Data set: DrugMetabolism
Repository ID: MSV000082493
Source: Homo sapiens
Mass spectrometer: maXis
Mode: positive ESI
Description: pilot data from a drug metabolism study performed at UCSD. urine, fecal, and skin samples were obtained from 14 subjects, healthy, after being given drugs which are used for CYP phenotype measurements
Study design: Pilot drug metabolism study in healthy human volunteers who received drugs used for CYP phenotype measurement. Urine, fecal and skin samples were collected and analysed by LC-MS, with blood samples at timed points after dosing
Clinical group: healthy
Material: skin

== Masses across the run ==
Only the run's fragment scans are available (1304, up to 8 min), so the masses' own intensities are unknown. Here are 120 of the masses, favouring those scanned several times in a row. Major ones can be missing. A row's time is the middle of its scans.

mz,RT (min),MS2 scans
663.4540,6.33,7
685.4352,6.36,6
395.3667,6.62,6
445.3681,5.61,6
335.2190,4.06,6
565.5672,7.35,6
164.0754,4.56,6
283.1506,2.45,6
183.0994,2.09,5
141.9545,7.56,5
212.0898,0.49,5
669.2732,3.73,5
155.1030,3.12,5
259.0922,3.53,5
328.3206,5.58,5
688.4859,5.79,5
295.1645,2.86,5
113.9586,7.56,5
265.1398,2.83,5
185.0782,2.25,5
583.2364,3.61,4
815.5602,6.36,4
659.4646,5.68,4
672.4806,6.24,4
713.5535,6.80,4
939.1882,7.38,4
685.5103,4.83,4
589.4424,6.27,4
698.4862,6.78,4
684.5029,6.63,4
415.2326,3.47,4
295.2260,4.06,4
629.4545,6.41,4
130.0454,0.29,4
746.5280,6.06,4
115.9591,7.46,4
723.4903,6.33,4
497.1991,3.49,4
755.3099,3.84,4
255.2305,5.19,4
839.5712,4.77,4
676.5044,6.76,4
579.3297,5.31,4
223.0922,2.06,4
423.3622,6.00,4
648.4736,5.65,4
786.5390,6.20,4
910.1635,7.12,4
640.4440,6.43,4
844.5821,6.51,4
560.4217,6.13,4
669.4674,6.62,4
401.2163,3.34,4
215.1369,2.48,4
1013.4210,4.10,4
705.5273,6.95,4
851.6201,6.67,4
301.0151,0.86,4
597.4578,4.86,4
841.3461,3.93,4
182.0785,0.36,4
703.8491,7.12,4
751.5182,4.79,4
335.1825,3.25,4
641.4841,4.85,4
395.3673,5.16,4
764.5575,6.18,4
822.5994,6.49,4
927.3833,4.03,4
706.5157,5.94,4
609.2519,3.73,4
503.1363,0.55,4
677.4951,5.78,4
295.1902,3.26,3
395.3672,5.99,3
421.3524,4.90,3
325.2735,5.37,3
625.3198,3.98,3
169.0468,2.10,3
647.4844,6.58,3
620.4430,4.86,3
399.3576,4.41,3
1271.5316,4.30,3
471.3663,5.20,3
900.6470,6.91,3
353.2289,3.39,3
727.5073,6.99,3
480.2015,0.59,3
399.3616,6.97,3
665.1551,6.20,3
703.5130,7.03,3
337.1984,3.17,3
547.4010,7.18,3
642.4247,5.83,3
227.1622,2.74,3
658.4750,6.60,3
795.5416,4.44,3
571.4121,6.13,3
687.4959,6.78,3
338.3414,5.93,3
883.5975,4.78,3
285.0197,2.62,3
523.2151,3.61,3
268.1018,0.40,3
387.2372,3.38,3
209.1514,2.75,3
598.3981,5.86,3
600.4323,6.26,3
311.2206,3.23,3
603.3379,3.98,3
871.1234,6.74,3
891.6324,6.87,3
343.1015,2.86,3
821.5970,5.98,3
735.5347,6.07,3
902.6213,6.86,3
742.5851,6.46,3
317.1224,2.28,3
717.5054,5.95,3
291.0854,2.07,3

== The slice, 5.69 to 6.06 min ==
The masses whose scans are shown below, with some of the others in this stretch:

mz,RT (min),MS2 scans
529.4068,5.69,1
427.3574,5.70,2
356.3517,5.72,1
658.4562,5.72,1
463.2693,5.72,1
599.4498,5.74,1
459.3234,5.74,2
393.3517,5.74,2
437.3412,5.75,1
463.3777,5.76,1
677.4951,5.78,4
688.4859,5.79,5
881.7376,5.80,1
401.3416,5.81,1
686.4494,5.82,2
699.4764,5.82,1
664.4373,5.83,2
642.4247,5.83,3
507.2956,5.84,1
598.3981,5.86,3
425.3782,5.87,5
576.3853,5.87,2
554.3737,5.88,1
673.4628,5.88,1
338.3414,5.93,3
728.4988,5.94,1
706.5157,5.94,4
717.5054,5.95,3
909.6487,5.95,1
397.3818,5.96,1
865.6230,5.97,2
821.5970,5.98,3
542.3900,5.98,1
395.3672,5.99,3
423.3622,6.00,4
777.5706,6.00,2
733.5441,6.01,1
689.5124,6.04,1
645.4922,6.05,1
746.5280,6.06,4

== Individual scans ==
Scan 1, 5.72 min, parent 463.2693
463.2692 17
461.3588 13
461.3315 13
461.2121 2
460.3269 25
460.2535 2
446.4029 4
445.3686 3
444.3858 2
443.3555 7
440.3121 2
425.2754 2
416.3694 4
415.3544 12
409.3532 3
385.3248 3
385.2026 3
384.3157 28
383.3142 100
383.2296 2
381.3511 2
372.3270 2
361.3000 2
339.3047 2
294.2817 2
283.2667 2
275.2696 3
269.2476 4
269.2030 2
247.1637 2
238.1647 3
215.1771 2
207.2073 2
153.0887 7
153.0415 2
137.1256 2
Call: [M+Na]+ of C21H44O7S; a weak lead is 2-[2-(2-pentadecoxyethoxy)ethoxy]ethyl hydrogen sulfate, CCCCCCCCCCCCCCCOCCOCCOCCOS(=O)(=O)O or something close to it. A better scan would help confirm this.
Peak assignments:
  269.2476 = C17H33O2+
  383.3142 = C21H44NaO4+ (SO3 lost)
  463.2692 = C21H44NaO7S+ precursor

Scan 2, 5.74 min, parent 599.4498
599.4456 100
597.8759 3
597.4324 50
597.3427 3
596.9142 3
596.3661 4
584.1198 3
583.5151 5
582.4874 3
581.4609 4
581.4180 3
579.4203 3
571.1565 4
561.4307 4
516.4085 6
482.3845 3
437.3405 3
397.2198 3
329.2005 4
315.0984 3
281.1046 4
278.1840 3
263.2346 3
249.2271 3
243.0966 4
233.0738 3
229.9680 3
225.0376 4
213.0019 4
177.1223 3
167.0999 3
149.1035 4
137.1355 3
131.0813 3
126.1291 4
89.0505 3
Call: Tentative composition C32H64NaO8+. This ion alone may not settle the call.

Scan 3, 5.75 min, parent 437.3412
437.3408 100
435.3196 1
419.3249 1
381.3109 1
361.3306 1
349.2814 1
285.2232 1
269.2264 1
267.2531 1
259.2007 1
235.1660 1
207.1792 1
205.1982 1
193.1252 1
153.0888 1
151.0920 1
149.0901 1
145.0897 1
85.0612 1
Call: Tentative composition C30H45O2+. A better scan would help confirm this.

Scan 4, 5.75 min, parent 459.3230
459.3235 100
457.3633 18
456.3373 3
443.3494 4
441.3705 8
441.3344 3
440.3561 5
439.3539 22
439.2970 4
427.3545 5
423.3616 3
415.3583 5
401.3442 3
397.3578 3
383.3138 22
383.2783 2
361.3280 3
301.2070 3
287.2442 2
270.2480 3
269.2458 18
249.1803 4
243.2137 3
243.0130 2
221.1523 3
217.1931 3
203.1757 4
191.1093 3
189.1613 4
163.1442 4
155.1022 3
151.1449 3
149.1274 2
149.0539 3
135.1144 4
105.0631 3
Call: Tentative composition C30H44NaO2+. This ion alone may not settle the call.

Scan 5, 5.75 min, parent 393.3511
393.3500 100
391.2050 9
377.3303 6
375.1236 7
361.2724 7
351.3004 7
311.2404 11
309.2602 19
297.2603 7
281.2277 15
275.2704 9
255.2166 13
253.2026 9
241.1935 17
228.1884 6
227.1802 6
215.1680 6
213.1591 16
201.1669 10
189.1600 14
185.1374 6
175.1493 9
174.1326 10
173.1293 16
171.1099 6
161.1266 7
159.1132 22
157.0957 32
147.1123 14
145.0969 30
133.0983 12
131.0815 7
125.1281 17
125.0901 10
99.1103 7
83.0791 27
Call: Tentative composition C29H45+. Some main peaks are unassigned, so the spectrum may be mixed.

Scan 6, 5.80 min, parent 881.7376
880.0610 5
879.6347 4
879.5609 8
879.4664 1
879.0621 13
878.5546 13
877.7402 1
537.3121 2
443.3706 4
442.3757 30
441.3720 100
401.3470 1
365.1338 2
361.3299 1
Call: Tentative composition C60H97O4+.
Peak assignments:
  441.3720 = C30H49O2+

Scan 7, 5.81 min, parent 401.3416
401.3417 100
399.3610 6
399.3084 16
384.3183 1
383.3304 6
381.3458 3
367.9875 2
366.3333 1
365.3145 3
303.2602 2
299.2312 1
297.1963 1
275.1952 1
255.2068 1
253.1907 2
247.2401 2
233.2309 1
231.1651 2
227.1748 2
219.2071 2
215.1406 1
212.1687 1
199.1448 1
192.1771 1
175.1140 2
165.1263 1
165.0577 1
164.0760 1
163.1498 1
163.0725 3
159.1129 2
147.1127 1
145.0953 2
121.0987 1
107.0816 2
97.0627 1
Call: Tentative composition C27H45O2+.

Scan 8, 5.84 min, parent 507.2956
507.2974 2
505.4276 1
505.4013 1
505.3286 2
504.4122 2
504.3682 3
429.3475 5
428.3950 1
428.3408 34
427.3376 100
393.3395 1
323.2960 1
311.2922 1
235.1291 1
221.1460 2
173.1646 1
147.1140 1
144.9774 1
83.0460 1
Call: [M+Na]+ of C23H48O8S; a weak lead is CCCCCCCCCCCCCCCOCCOCCOCCOCCOS(=O)(=O)O or something close to it. Likely class: Organic sulfuric acids and derivatives.
Peak assignments:
  427.3376 = C23H48NaO5+ (SO3 lost)
  507.2974 = C23H48NaO8S+ precursor

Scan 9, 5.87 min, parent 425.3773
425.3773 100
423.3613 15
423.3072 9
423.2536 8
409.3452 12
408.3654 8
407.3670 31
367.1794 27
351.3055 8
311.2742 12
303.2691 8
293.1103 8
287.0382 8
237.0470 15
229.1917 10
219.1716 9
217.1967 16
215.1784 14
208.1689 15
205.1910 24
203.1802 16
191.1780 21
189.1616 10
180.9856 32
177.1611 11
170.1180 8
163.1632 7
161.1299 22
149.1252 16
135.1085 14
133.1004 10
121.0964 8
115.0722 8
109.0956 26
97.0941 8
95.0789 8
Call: Tentative composition C30H49O+.

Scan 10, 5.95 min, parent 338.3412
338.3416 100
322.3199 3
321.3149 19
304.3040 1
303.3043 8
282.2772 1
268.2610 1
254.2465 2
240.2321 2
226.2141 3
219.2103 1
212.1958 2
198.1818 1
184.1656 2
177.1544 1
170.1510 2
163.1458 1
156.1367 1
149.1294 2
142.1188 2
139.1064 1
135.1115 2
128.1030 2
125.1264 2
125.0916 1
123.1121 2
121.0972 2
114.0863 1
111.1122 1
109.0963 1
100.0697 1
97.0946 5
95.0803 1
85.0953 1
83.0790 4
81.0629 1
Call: Tentatively the lipid FA 22:1 amide (C22H43NO, [M+H]+).
Peak assignments:
  156.1367 = C9H18NO+ (C13H26 lost)
  163.1458 = C12H19+
  226.2141 = C14H28NO+ (C8H16 lost)
  240.2321 = C15H30NO+ (C7H14 lost)
  254.2465 = C16H32NO+ (C6H12 lost)
  268.2610 = C17H34NO+ (C5H10 lost)
  282.2772 = C18H36NO+ (C4H8 lost)
  303.3043 = C22H39+ (H2O + NH3 lost)
  321.3149 = C22H41O+ (NH3 lost)
  338.3416 = C22H44NO+ precursor

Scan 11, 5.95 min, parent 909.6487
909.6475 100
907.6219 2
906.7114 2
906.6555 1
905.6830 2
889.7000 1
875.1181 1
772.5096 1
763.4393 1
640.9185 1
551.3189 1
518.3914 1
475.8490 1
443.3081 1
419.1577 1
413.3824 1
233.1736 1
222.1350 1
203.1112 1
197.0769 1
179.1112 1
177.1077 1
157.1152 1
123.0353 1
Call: Tentative composition C46H94NaO15+. This ion alone may not settle the call.

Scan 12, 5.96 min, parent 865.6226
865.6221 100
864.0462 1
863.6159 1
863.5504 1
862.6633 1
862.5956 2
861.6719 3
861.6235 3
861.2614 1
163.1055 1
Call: Tentative composition C44H90NaO14+. This ion alone may not settle the call.

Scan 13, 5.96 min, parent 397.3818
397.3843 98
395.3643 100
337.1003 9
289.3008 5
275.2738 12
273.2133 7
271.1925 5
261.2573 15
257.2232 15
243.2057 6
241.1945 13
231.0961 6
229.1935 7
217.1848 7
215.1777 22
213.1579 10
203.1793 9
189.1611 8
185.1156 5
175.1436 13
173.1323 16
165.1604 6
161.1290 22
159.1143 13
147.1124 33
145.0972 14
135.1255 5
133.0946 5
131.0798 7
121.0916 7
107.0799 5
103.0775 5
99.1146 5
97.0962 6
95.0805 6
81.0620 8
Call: Tentative composition C29H49+. A better scan would help confirm this.

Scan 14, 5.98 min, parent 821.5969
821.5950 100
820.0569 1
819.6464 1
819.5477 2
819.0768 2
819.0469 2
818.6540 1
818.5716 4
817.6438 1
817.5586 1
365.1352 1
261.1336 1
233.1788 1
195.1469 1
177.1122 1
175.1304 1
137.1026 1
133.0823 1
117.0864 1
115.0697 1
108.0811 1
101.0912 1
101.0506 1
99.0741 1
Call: Tentative composition C42H86NaO13+. This ion alone may not settle the call.

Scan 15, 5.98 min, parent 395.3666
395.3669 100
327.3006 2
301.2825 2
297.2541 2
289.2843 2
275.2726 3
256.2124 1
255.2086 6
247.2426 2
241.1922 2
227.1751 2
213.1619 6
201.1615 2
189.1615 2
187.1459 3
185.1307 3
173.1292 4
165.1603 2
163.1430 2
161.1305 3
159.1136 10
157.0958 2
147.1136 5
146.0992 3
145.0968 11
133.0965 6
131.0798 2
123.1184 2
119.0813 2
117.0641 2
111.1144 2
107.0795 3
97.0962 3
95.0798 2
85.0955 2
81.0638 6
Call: Tentative composition C29H47+.

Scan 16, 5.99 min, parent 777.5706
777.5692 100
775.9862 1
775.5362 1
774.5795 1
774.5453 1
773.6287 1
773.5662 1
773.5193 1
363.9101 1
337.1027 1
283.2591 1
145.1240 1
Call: Tentative composition C40H82NaO12+. This ion alone may not settle the call.

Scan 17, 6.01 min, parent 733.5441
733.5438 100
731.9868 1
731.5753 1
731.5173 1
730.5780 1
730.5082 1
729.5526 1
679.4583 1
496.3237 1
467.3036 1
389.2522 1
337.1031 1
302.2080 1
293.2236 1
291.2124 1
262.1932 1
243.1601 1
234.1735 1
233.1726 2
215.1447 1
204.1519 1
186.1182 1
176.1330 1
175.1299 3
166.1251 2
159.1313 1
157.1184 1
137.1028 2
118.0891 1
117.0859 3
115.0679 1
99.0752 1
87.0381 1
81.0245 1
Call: Tentative composition C38H78NaO11+. This ion alone may not settle the call.

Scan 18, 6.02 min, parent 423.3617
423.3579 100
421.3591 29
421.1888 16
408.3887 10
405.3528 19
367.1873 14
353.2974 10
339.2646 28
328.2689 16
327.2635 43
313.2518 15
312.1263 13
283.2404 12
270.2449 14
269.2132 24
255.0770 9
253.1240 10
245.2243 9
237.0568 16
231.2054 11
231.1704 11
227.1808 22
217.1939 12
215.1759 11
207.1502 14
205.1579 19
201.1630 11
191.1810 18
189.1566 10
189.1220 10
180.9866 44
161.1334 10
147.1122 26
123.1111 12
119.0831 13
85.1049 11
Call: Tentative composition C30H47O+. A better scan would help confirm this.

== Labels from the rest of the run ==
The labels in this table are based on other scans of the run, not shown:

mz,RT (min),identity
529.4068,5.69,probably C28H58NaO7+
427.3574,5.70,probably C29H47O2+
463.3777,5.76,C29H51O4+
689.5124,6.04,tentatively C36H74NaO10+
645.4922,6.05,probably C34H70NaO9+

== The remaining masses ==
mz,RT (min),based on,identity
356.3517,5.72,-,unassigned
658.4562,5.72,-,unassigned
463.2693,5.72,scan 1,"tentatively 2-[2-(2-pentadecoxyethoxy)ethoxy]ethyl hydrogen sulfate or an isomer, C21H44O7S [M+Na]+, usually a lab contaminant"
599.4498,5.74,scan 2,tentatively C32H64NaO8+
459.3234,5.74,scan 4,tentatively C30H44NaO2+
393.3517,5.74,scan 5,tentatively C29H45+ (the spectrum may be mixed)
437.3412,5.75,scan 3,tentatively C30H45O2+
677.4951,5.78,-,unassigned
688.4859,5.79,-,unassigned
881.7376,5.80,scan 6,tentatively C60H97O4+
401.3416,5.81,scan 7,tentatively C27H45O2+
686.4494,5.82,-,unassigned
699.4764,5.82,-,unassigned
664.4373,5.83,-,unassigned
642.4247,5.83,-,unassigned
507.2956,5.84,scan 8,"tentatively CCCCCCCCCCCCCCCOCCOCCOCCOCCOS(=O)(=O)O or an isomer, C23H48O8S [M+Na]+, usually a lab contaminant"
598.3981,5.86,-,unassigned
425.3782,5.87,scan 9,tentatively C30H49O+
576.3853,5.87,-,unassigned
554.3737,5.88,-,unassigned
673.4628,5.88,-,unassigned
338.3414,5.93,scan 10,"tentatively FA 22:1 amide, C22H43NO [M+H]+, usually a lab contaminant"
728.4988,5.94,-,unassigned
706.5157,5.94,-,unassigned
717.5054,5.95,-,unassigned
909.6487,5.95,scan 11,tentatively C46H94NaO15+
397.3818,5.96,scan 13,tentatively C29H49+
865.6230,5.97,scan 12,tentatively C44H90NaO14+
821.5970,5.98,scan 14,tentatively C42H86NaO13+
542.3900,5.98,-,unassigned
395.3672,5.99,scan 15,tentatively C29H47+
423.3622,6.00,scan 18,tentatively C30H47O+
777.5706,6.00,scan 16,tentatively C40H82NaO12+
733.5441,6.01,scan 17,tentatively C38H78NaO11+
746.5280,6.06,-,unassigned